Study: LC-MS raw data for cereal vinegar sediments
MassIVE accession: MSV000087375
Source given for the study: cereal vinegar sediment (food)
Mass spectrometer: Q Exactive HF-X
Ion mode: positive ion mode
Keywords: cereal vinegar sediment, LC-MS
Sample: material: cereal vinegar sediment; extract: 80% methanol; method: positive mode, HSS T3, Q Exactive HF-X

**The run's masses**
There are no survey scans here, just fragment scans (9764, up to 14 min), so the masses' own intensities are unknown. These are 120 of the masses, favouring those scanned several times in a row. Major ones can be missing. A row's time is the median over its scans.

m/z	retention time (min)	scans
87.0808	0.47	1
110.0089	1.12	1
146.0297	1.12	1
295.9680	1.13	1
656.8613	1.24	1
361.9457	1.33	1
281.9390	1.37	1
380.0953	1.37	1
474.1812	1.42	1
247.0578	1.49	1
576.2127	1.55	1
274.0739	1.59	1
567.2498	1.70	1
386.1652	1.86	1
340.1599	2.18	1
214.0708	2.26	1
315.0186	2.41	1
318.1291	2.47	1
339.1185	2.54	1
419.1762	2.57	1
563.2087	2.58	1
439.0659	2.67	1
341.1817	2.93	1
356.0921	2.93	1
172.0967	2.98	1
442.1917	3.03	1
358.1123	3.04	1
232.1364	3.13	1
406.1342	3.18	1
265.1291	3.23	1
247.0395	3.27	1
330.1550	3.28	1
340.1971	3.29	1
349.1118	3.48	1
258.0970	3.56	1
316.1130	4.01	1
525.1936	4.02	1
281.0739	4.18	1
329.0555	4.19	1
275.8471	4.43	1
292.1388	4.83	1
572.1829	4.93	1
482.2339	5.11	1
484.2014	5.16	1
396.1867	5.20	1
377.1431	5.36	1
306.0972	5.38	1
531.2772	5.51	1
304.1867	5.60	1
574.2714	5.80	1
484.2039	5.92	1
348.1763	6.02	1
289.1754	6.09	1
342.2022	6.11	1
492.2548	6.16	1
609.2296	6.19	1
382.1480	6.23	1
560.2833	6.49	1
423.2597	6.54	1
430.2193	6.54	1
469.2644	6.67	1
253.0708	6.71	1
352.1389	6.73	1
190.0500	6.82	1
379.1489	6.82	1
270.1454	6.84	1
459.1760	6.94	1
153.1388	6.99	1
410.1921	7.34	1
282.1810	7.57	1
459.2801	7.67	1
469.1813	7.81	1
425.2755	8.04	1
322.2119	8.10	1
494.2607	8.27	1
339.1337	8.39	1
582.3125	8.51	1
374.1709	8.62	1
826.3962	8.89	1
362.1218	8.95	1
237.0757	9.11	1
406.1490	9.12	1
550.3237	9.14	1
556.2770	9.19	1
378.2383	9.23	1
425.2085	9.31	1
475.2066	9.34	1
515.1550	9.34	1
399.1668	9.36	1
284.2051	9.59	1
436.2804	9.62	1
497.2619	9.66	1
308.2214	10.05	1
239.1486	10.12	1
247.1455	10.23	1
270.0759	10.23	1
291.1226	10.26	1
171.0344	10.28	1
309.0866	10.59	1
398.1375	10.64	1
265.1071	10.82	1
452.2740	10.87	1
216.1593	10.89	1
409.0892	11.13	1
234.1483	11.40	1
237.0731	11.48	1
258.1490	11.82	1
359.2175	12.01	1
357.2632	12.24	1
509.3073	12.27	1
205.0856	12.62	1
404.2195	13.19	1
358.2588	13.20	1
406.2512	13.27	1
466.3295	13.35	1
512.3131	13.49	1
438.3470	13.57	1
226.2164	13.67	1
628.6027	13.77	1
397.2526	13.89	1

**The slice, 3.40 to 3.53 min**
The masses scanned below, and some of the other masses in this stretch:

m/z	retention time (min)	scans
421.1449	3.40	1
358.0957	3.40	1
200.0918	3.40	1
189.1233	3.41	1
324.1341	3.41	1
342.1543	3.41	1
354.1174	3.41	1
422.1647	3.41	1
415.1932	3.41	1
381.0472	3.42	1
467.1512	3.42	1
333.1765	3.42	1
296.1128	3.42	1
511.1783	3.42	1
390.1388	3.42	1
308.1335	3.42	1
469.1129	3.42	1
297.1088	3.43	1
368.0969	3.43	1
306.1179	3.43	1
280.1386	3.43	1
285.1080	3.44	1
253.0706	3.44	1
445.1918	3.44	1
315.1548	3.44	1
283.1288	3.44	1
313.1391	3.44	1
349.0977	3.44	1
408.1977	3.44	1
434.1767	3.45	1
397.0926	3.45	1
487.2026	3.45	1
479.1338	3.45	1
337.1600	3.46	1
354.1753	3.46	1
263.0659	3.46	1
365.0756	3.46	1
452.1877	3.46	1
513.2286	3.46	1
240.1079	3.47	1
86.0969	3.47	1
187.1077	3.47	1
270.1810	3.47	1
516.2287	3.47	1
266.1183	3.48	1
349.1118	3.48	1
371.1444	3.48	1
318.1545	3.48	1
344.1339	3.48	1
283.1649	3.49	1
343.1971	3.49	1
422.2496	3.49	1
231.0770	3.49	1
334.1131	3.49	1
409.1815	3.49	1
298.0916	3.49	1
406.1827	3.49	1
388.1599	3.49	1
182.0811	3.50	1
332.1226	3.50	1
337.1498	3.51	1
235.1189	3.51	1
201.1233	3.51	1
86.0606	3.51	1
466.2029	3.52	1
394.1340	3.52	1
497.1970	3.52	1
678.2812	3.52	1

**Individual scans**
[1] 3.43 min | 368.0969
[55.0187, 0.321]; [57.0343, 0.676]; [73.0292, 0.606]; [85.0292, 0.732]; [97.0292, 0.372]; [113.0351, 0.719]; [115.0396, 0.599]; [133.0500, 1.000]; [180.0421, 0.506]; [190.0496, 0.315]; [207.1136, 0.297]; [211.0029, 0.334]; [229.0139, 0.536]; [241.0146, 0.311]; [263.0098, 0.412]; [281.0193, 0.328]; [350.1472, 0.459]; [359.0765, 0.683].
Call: Ion formula probably C16H18NO9+. Estimated probability 0.56.
Fragment ions:
55.0187 C3H3O+
57.0343 C3H5O+
73.0292 C3H5O2+
85.0292 C4H5O2+
97.0292 C5H5O2+
115.0396 C5H7O3+
133.0500 C5H9O4+
180.0421 C9H8O4+•

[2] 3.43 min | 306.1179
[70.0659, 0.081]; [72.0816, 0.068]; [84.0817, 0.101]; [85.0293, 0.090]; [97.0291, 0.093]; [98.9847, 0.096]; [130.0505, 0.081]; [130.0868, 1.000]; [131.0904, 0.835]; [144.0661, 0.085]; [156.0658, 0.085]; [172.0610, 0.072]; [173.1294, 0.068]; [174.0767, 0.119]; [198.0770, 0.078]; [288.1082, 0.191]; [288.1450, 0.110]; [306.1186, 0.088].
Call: C12H20NO8+; most likely C12H19NO8 as [M+H]+. No structure assigned. Estimated probability 0.84.
Fragment ions:
70.0659 C4H8N+
72.0816 C4H10N+
84.0817 C5H10N+
85.0293 C4H5O2+
97.0291 C5H5O2+
130.0505 C5H8NO3+ loss of C7H12O5
130.0868 C6H12NO2+ loss of C6H8O6
144.0661 C6H10NO3+ loss of C6H10O5
156.0658 C7H10NO3+ loss of C5H10O5
172.0610 C7H10NO4+ loss of C5H10O4
174.0767 C7H12NO4+ loss of C5H8O4
198.0770 C9H12NO4+ loss of C3H8O4
288.1082 C12H18NO7+ loss of H2O
306.1186 C12H20NO8+ (precursor)

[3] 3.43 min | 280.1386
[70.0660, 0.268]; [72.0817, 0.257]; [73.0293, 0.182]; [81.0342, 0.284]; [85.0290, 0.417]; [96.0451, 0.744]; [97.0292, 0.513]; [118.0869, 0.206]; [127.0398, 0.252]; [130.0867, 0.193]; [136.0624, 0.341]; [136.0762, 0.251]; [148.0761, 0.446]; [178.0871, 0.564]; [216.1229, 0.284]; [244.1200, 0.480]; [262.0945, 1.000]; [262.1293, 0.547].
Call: C11H22NO7+; most likely C11H21NO7 as [M+H]+. No structure assigned. Estimated probability 0.71.
Fragment ions:
70.0660 C4H8N+
72.0817 C4H10N+
73.0293 C3H5O2+
81.0342 C5H5O+
85.0290 C4H5O2+ loss of C7H17NO5
96.0451 C5H6NO+
97.0292 C5H5O2+
118.0869 C5H12NO2+ loss of C6H10O5
127.0398 C6H7O3+
130.0867 C6H12NO2+ loss of C5H10O5
136.0762 C8H10NO+
148.0761 C9H10NO+
178.0871 C10H12NO2+
244.1200 C11H18NO5+ loss of 2 H2O
262.1293 C11H20NO6+ loss of H2O

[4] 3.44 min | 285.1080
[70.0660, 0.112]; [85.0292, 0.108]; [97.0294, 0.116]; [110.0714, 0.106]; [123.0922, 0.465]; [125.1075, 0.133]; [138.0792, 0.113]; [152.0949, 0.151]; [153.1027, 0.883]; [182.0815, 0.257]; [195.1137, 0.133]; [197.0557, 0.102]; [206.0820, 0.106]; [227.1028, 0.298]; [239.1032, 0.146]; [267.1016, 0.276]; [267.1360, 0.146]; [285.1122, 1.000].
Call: The ion is C12H17N2O6+. Estimated probability 0.99.
Fragment ions:
70.0660 C4H8N+
85.0292 C4H5O2+
97.0294 C5H5O2+ loss of C7H12N2O4
123.0922 C7H11N2+ loss of C5H6O6
125.1075 C7H13N2+ loss of C5H4O6
138.0792 C7H10N2O+•
152.0949 C8H12N2O+•
153.1027 C8H13N2O+ loss of C4H4O5
182.0815 C9H12NO3+ loss of C3H5NO3
195.1137 C10H15N2O2+ loss of C2H2O4
197.0557 C8H9N2O4+ loss of C4H8O2
206.0820 C11H12NO3+ loss of CH5NO3
227.1028 C10H15N2O4+ loss of C2H2O2
239.1032 C11H15N2O4+ loss of CH2O2
285.1122 C12H17N2O6+ (precursor)

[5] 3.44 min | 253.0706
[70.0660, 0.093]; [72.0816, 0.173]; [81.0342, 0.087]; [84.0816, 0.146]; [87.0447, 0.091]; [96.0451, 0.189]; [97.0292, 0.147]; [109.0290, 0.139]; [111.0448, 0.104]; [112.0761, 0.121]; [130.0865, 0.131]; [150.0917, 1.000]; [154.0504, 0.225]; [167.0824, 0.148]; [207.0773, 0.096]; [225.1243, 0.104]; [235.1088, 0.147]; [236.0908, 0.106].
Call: Low-mass fragments fit 111.0448 C6H7O2+, 109.0290 C6H5O2+, 97.0292 C5H5O2+, 96.0451 C5H6NO+, 87.0447 C4H7O2+, 81.0342 C5H5O+, 72.0816 C4H10N+, 70.0660 C4H8N+. No confident formula. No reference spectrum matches.

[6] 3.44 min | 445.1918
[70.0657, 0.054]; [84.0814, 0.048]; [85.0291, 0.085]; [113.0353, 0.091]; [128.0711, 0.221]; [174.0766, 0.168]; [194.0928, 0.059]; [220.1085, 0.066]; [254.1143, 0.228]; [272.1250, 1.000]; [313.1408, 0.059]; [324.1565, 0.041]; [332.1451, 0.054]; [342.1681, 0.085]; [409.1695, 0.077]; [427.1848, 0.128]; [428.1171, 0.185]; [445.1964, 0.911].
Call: Low-mass fragments fit 128.0711 C6H10NO2+, 113.0353 C4H5N2O2+, 85.0291 C4H5O2+, 70.0657 C4H8N+. Ranked ion formulas (unconfirmed): C18H29N4O9+, score 0.11. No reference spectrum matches.

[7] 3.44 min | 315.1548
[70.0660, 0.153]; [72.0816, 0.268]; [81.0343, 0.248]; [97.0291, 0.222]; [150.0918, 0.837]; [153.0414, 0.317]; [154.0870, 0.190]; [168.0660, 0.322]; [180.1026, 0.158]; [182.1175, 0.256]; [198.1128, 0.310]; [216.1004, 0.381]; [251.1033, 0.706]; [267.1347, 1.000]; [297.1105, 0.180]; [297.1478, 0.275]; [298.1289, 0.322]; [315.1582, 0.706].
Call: Ion formula probably C14H23N2O6+. Estimated probability 0.56.
Fragment ions:
70.0660 C4H8N+
72.0816 C4H10N+
81.0343 C5H5O+
97.0291 C5H5O2+
150.0918 C9H12NO+ loss of C5H11NO5
154.0870 C8H12NO2+ loss of C6H11NO4
168.0660 C8H10NO3+ loss of C6H13NO3
180.1026 C10H14NO2+ loss of C4H9NO4
182.1175 C10H16NO2+ loss of C4H7NO4
198.1128 C10H16NO3+ loss of C4H7NO3
251.1033 C12H15N2O4+
267.1347 C13H19N2O4+ loss of CH4O2
298.1289 C14H20NO6+ loss of NH3
315.1582 C14H23N2O6+ (precursor)

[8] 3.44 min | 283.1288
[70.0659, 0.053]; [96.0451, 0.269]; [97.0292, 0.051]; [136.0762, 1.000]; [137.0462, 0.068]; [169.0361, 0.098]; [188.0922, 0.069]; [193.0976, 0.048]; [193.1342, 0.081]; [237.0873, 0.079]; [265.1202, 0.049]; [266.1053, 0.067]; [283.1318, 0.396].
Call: The ion is C13H19N2O5+. Estimated probability 1.00. Class: Carboxylic acids and derivatives.
Fragment ions:
70.0659 C4H8N+
96.0451 C5H6NO+ loss of C8H13NO4
97.0292 C5H5O2+ loss of C8H14N2O3
136.0762 C8H10NO+ loss of C5H9NO4
188.0922 C8H14NO4+ loss of C5H5NO
193.0976 C10H13N2O2+ loss of C3H6O3
193.1342 C11H17N2O+ loss of C2H2O4
237.0873 C11H13N2O4+ loss of C2H6O
265.1202 C13H17N2O4+ loss of H2O
283.1318 C13H19N2O5+ (precursor)

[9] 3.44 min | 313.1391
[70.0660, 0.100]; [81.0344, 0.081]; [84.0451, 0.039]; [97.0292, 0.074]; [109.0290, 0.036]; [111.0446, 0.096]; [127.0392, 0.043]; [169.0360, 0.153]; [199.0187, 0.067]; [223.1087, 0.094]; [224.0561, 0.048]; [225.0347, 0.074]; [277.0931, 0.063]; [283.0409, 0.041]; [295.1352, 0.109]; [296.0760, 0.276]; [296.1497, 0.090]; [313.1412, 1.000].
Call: Ion formula probably C14H21N2O6+. This ion alone may not settle the call. Estimated probability 0.86.
Fragment ions:
70.0660 C4H8N+
81.0344 C5H5O+
84.0451 C4H6NO+
97.0292 C5H5O2+
109.0290 C6H5O2+
111.0446 C6H7O2+
127.0392 C6H7O3+ loss of C8H14N2O3
223.1087 C11H15N2O3+ loss of C3H6O3
224.0561 C10H10NO5+ loss of C4H11NO
313.1412 C14H21N2O6+ (precursor)

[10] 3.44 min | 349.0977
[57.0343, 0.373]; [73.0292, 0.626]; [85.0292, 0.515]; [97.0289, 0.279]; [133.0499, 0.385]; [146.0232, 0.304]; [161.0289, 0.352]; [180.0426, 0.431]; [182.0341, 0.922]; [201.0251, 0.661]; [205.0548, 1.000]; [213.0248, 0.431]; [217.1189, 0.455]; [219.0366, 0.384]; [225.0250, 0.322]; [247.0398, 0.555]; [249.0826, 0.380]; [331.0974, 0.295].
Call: Low-mass fragments fit 97.0289 C5H5O2+, 85.0292 C4H5O2+, 73.0292 C3H5O2+, 57.0343 C3H5O+. No confident formula. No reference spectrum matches.

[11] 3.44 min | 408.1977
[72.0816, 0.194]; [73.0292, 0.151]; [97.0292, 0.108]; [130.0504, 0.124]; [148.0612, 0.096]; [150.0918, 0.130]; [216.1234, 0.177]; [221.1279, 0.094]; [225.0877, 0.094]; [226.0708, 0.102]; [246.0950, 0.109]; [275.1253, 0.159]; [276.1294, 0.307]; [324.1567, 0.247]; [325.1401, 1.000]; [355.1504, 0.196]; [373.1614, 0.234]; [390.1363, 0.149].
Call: Losses from the precursor: H2O + NH3 to 373.1614. Low-mass fragments fit 150.0918 C9H12NO+, 148.0612 C5H10NO4+, 130.0504 C5H8NO3+, 97.0292 C5H5O2+, 73.0292 C3H5O2+, 72.0816 C4H10N+. No confident formula. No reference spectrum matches.

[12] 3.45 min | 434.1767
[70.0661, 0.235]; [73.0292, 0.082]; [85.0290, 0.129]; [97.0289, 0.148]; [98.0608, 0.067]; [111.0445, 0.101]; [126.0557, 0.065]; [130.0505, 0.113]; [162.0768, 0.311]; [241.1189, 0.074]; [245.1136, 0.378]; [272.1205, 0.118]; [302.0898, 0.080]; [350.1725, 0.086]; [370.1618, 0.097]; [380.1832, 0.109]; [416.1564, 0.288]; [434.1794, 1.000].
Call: Ion formula probably C17H28N3O10+. Estimated probability 0.53.
Fragment ions:
70.0661 C4H8N+
73.0292 C3H5O2+
85.0290 C4H5O2+
97.0289 C5H5O2+
98.0608 C5H8NO+
111.0445 C6H7O2+
126.0557 C6H8NO2+
130.0505 C5H8NO3+
162.0768 C6H12NO4+
241.1189 C11H17N2O4+ loss of C6H11NO6
245.1136 C10H17N2O5+ loss of C7H11NO5
370.1618 C16H24N3O7+ loss of CH2O2 + H2O
434.1794 C17H28N3O10+ (precursor)

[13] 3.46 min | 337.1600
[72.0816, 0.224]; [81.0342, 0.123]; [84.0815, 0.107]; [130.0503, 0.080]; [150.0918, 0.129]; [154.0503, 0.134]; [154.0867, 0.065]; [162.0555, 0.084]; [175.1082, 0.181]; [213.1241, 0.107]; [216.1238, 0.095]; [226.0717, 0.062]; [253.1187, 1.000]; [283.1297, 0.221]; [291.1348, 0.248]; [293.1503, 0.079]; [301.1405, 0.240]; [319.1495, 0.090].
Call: C13H25N2O8+; most likely C13H24N2O8 as [M+H]+. No structure assigned. Estimated probability 0.98. Class: Carboxylic acids and derivatives.
Fragment ions:
72.0816 C4H10N+
81.0342 C5H5O+
84.0815 C5H10N+
130.0503 C5H8NO3+
150.0918 C9H12NO+
154.0503 C7H8NO3+
154.0867 C8H12NO2+ loss of C5H13NO6
162.0555 C9H8NO2+
175.1082 C7H15N2O3+ loss of C6H10O5
213.1241 C10H17N2O3+ loss of C3H8O5
216.1238 C10H18NO4+ loss of C3H7NO4
226.0717 C10H12NO5+
253.1187 C12H17N2O4+
283.1297 C13H19N2O5+ loss of 3 H2O
301.1405 C13H21N2O6+ loss of 2 H2O

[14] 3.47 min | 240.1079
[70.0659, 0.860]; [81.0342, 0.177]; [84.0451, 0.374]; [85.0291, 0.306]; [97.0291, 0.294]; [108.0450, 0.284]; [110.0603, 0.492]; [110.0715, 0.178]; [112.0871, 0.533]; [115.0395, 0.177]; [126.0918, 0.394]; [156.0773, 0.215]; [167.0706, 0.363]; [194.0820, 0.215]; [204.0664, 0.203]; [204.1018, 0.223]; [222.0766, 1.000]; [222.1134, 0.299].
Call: Low-mass fragments fit 156.0773 C6H10N3O2+, 112.0871 C5H10N3+, 110.0715 C5H8N3+, 108.0450 C6H6NO+, 97.0291 C5H5O2+, 85.0291 C4H5O2+, 84.0451 C4H6NO+, 81.0342 C5H5O+, 70.0659 C4H8N+. Often a marker: 110.0715 (histidine immonium), 84.0451 (glutamate or glutamine fragment), 70.0659 (proline immonium); isomers are possible. No confident formula. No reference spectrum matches.

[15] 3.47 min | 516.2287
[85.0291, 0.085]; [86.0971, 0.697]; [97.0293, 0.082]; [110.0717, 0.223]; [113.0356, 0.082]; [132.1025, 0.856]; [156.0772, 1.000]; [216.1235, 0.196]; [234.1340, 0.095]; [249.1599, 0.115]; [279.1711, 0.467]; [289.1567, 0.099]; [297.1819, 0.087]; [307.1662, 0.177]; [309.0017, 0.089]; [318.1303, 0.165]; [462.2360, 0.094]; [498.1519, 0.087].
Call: Low-mass fragments fit 156.0772 C6H10N3O2+, 132.1025 C6H14NO2+, 113.0356 C4H5N2O2+, 110.0717 C5H8N3+, 97.0293 C5H5O2+, 86.0971 C5H12N+, 85.0291 C4H5O2+. Often a marker: 110.0717 (histidine immonium), 86.0971 (leucine or isoleucine immonium); isomers are possible. No confident formula. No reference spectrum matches.

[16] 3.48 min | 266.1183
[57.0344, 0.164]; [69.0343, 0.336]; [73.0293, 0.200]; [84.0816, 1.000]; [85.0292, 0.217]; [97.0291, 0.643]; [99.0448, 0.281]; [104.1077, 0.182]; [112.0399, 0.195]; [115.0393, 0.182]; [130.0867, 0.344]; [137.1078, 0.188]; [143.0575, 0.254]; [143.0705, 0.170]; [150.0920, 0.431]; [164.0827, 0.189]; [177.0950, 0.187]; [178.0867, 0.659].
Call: Low-mass fragments fit 143.0705 C7H11O3+, 137.1078 C8H13N2+, 130.0867 C6H12NO2+, 115.0393 C5H7O3+, 104.1077 C5H14NO+, 99.0448 C5H7O2+, 85.0292 C4H5O2+, 84.0816 C5H10N+, 73.0293 C3H5O2+, 69.0343 C4H5O+. Often a marker: 104.1077 (choline), 84.0816 (lysine or pipecolate immonium); isomers are possible. Ranked ion formulas (unconfirmed): C14H17FNO3+, score 0.29; C17H16NO2+, score 0.18. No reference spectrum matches.

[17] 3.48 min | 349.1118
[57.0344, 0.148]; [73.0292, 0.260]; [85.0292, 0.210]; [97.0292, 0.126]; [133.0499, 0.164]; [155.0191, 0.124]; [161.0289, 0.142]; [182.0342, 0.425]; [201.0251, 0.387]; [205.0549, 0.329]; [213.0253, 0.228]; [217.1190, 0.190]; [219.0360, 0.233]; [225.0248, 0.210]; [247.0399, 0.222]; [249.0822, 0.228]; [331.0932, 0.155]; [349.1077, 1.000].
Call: Low-mass fragments fit 97.0292 C5H5O2+, 85.0292 C4H5O2+, 73.0292 C3H5O2+. No confident formula. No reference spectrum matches.

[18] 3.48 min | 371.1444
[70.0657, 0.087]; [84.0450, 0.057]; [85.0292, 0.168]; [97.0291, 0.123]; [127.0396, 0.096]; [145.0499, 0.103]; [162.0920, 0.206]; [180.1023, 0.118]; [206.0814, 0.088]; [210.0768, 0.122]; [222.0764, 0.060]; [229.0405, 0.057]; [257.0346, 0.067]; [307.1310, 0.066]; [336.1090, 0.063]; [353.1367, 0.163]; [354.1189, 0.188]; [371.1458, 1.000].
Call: Formula C16H22N2O8 ([M+H]+), rings plus double bonds: 7. No structure assigned.
Fragment ions:
70.0657 C4H8N+
84.0450 C4H6NO+
85.0292 C4H5O2+
97.0291 C5H5O2+
127.0396 C6H7O3+
145.0499 C6H9O4+
162.0920 C10H12NO+
180.1023 C10H14NO2+ loss of C6H9NO6
206.0814 C11H12NO3+ loss of C5H11NO5
210.0768 C10H12NO4+ loss of C6H11NO4
222.0764 C11H12NO4+ loss of C5H11NO4
307.1310 C15H19N2O5+ loss of CH2O2 + H2O
336.1090 C16H18NO7+ loss of H2O + NH3
353.1367 C16H21N2O7+ loss of H2O
354.1189 C16H20NO8+ loss of NH3
371.1458 C16H23N2O8+ (precursor)

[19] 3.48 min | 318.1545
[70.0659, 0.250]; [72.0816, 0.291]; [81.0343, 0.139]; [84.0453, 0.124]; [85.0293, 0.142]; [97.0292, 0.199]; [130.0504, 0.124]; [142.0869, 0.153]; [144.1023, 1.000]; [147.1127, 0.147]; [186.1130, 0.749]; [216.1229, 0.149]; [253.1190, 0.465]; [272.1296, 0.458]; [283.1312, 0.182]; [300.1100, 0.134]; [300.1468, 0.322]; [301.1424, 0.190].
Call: Losses from the precursor: C5H8O4 to 186.1130. Low-mass fragments fit 144.1023 C7H14NO2+, 142.0869 C7H12NO2+, 130.0504 C5H8NO3+, 97.0292 C5H5O2+, 85.0293 C4H5O2+, 84.0453 C4H6NO+, 81.0343 C5H5O+, 72.0816 C4H10N+, 70.0659 C4H8N+. Often a marker: 70.0659 (proline immonium); isomers are possible. No confident formula. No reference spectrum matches.

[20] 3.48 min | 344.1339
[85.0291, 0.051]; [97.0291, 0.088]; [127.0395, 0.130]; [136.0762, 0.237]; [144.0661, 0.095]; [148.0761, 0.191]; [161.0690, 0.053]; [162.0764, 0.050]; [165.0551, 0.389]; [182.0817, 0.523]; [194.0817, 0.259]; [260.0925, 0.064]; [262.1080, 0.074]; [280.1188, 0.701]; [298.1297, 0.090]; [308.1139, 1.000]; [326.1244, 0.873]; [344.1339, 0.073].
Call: C15H22NO8+; most likely C15H21NO8 as [M+H]+. No structure assigned. Estimated probability 0.97. Class: Carboxylic acids and derivatives.
Fragment ions:
85.0291 C4H5O2+
97.0291 C5H5O2+
127.0395 C6H7O3+
136.0762 C8H10NO+
144.0661 C6H10NO3+
148.0761 C9H10NO+ loss of C6H12O7
162.0764 C6H12NO4+ loss of C9H10O4
165.0551 C9H9O3+ loss of C6H13NO5
182.0817 C9H12NO3+ loss of C6H10O5
194.0817 C10H12NO3+ loss of C5H10O5
260.0925 C14H14NO4+
262.1080 C14H16NO4+
280.1188 C14H18NO5+ loss of CH2O2 + H2O
298.1297 C14H20NO6+ loss of CH2O2
308.1139 C15H18NO6+ loss of 2 H2O
326.1244 C15H20NO7+ loss of H2O
344.1339 C15H22NO8+ (precursor)
Possible structures for C15H21NO8 [M+H]+ (probability):
N-(1-deoxy-fructopyranos-1-yl)-tyrosine betaine, O=C(O)C(Cc1ccc(O)cc1)NCC1(O)OCC(O)C(O)C1O (0.18)
N-Fructosyl tyrosine, O=C(O)C(Cc1ccc(O)cc1)NCC1(O)OC(CO)C(O)C1O (0.17)
O=C(O)C(Cc1ccc(O)cc1)NCC(=O)C(O)C(O)C(O)CO (0.03)
something else (0.62)

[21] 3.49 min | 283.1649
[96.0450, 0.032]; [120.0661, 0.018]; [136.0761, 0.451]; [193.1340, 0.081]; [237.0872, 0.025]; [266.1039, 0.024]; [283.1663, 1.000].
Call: Ion formula probably C14H23N2O4+. Estimated probability 0.86.
Fragment ions:
96.0450 C5H6NO+ loss of C9H17NO3
120.0661 C4H10NO3+ loss of C10H13NO
136.0761 C8H10NO+ loss of C6H13NO3
193.1340 C11H17N2O+ loss of C3H6O3
283.1663 C14H23N2O4+ (precursor)

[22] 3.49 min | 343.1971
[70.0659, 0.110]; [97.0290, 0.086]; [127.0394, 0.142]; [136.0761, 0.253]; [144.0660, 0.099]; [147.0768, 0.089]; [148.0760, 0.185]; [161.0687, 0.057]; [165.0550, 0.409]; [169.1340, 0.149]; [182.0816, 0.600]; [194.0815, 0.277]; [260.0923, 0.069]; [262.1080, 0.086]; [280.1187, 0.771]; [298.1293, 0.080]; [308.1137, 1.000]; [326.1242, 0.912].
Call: Low-mass fragments fit 169.1340 C9H17N2O+, 147.0768 C5H11N2O3+, 144.0660 C6H10NO3+, 136.0761 C8H10NO+, 127.0394 C6H7O3+, 97.0290 C5H5O2+, 70.0659 C4H8N+. Often a marker: 136.0761 (tyrosine immonium); isomers are possible. No confident formula. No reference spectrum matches.

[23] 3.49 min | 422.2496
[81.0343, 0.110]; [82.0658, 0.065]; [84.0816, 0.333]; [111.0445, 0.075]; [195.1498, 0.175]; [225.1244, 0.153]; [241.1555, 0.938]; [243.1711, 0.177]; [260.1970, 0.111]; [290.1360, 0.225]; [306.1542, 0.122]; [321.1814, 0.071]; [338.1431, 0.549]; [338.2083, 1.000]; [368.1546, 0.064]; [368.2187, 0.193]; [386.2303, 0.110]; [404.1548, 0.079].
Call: C18H36N3O8+; most likely C18H35N3O8 as [M+H]+. No structure assigned. Estimated probability 0.91. Class: Carboxylic acids and derivatives.
Fragment ions:
81.0343 C5H5O+
82.0658 C5H8N+
84.0816 C5H10N+
111.0445 C6H7O2+
195.1498 C11H19N2O+
225.1244 C11H17N2O3+
241.1555 C12H21N2O3+ loss of C6H15NO5
243.1711 C12H23N2O3+ loss of C6H13NO5
290.1360 C11H20N3O6+ loss of C7H16O2
321.1814 C17H25N2O4+
338.2083 C17H28N3O4+
368.2187 C18H30N3O5+ loss of 3 H2O
386.2303 C18H32N3O6+ loss of 2 H2O

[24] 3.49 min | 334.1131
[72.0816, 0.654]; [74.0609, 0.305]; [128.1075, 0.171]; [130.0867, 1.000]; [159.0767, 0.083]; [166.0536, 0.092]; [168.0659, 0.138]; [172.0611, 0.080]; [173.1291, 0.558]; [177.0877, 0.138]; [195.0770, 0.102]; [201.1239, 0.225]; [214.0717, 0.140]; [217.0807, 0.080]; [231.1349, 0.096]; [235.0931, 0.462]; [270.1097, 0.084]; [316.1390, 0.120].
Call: Low-mass fragments fit 159.0767 C6H11N2O3+, 130.0867 C6H12NO2+, 128.1075 C7H14NO+, 74.0609 C3H8NO+, 72.0816 C4H10N+. No confident formula. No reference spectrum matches.

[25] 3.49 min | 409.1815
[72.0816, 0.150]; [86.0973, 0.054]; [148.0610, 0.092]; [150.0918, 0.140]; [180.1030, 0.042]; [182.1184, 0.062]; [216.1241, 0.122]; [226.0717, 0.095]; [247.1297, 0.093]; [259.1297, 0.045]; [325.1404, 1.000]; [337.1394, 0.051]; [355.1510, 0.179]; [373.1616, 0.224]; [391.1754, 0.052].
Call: C16H29N2O10+; most likely C16H28N2O10 as [M+H]+. No structure assigned. Estimated probability 0.96. Class: Carboxylic acids and derivatives.
Fragment ions:
72.0816 C4H10N+
86.0973 C5H12N+
148.0610 C5H10NO4+
150.0918 C9H12NO+
180.1030 C10H14NO2+
182.1184 C10H16NO2+
216.1241 C10H18NO4+ loss of C6H11NO6
247.1297 C10H19N2O5+ loss of C6H10O5
259.1297 C11H19N2O5+ loss of C5H10O5
325.1404 C15H21N2O6+
355.1510 C16H23N2O7+ loss of 3 H2O
373.1616 C16H25N2O8+ loss of 2 H2O
Possible structures for C16H28N2O10 [M+H]+ (probability):
N-(1-deoxyfructos-1-yl)-valyl-glutamate, CC(C)C(NCC1(O)OCC(O)C(O)C1O)C(=O)NC(CCC(=O)O)C(=O)O (0.11)
N-(1-deoxyfructos-1-yl)-isoleucyl-aspartate, CCC(C)C(NCC1(O)OCC(O)C(O)C1O)C(=O)NC(CC(=O)O)C(=O)O (0.03)
CC(C)C(NCC(=O)C(O)C(O)C(O)CO)C(=O)NC(CCC(=O)O)C(=O)O (in silico) (0.03)
something else (0.83)

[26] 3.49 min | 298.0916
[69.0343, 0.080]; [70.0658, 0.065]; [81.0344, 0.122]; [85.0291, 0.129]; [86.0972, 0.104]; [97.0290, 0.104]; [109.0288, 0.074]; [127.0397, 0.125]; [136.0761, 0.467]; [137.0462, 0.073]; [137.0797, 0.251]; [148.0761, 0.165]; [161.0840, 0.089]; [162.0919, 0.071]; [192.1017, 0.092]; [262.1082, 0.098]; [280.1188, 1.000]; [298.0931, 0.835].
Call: Ion formula probably C13H16NO7+. This scan alone may not settle the call.

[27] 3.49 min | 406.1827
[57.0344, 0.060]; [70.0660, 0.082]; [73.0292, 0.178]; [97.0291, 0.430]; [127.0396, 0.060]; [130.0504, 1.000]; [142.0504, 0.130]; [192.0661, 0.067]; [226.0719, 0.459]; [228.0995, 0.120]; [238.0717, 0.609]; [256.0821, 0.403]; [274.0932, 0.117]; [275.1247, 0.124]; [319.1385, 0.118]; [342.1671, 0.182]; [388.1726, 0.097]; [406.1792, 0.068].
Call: Low-mass fragments fit 142.0504 C6H8NO3+, 130.0504 C5H8NO3+, 127.0396 C6H7O3+, 97.0291 C5H5O2+, 73.0292 C3H5O2+, 70.0660 C4H8N+. Ranked ion formulas (unconfirmed): C19H29NNaO7+, score 0.16. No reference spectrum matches.

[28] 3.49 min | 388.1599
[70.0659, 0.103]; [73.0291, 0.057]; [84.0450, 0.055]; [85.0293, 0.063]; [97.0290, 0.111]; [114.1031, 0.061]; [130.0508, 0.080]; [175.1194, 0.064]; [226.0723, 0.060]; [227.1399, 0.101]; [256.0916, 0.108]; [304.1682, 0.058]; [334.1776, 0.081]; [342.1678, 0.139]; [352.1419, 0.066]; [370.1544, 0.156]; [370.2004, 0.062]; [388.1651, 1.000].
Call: Low-mass fragments fit 130.0508 C5H8NO3+, 114.1031 C5H12N3+, 97.0290 C5H5O2+, 85.0293 C4H5O2+, 84.0450 C4H6NO+, 73.0291 C3H5O2+, 70.0659 C4H8N+. Often a marker: 84.0450 (glutamate or glutamine fragment), 70.0659 (proline immonium); isomers are possible. No confident formula. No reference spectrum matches.

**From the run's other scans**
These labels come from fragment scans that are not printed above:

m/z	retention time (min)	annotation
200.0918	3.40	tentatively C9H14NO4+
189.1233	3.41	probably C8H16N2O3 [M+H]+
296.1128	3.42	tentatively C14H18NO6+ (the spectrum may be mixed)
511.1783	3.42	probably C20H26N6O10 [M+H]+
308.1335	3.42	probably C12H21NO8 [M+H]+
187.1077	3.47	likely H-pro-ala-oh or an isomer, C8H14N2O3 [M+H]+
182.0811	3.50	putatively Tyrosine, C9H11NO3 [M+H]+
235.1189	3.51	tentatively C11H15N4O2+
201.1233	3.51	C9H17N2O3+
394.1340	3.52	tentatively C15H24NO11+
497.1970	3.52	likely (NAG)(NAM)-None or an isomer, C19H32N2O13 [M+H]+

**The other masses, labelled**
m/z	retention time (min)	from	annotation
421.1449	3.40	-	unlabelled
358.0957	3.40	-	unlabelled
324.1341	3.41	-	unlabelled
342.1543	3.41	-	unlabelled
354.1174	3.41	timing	probably [M+H-NH3]+ of the molecule that gives 371.1444 (C16H22N2O8)
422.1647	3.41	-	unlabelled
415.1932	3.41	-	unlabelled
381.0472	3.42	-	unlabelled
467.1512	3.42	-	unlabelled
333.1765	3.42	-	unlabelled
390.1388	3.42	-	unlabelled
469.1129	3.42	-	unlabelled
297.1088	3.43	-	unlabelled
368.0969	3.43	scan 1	tentatively C16H18NO9+
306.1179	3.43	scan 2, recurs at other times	probably C12H19NO8 [M+H]+ (perhaps background, or a peak's tail)
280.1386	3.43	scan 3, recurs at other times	probably C11H21NO7 [M+H]+ (perhaps background, or a peak's tail)
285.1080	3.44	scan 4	C12H17N2O6+
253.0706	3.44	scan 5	unlabelled
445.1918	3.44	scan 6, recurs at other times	unlabelled (perhaps background, or a peak's tail)
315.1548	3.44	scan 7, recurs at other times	tentatively C14H23N2O6+ (perhaps background, or a peak's tail)
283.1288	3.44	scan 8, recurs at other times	C13H19N2O5+ (perhaps background, or a peak's tail)
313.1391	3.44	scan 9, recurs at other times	tentatively C14H21N2O6+ (perhaps background, or a peak's tail)
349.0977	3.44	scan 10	unlabelled
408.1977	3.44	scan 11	unlabelled
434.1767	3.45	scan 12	tentatively C17H28N3O10+
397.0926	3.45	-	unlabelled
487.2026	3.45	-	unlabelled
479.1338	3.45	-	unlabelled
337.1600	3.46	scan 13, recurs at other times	probably C13H24N2O8 [M+H]+ (perhaps background, or a peak's tail)
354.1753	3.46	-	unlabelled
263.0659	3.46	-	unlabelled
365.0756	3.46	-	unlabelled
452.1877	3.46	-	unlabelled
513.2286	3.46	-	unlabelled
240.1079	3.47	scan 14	unlabelled
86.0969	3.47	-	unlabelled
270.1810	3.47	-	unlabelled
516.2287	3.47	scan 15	unlabelled
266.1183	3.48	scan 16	unlabelled
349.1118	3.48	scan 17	unlabelled
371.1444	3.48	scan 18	probably C16H22N2O8 [M+H]+
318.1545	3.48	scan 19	unlabelled
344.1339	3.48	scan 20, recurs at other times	probably C15H21NO8 [M+H]+ (perhaps background, or a peak's tail)
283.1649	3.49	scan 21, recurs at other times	tentatively C14H23N2O4+ (perhaps background, or a peak's tail)
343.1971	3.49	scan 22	unlabelled
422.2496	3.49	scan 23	probably C18H35N3O8 [M+H]+
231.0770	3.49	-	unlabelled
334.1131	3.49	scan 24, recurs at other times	unlabelled (perhaps background, or a peak's tail)
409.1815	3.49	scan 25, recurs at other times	probably C16H28N2O10 [M+H]+ (perhaps background, or a peak's tail)
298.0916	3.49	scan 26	tentatively C13H16NO7+
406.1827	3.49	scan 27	unlabelled
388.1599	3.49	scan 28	unlabelled
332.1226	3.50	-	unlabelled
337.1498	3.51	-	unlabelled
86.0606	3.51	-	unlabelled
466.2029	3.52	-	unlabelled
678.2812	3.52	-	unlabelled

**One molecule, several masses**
- At 3.48 min, 2 masses probably come from one molecule, C16H22N2O8: 371.1444 [M+H]+ and 354.1174 [M+H-NH3]+.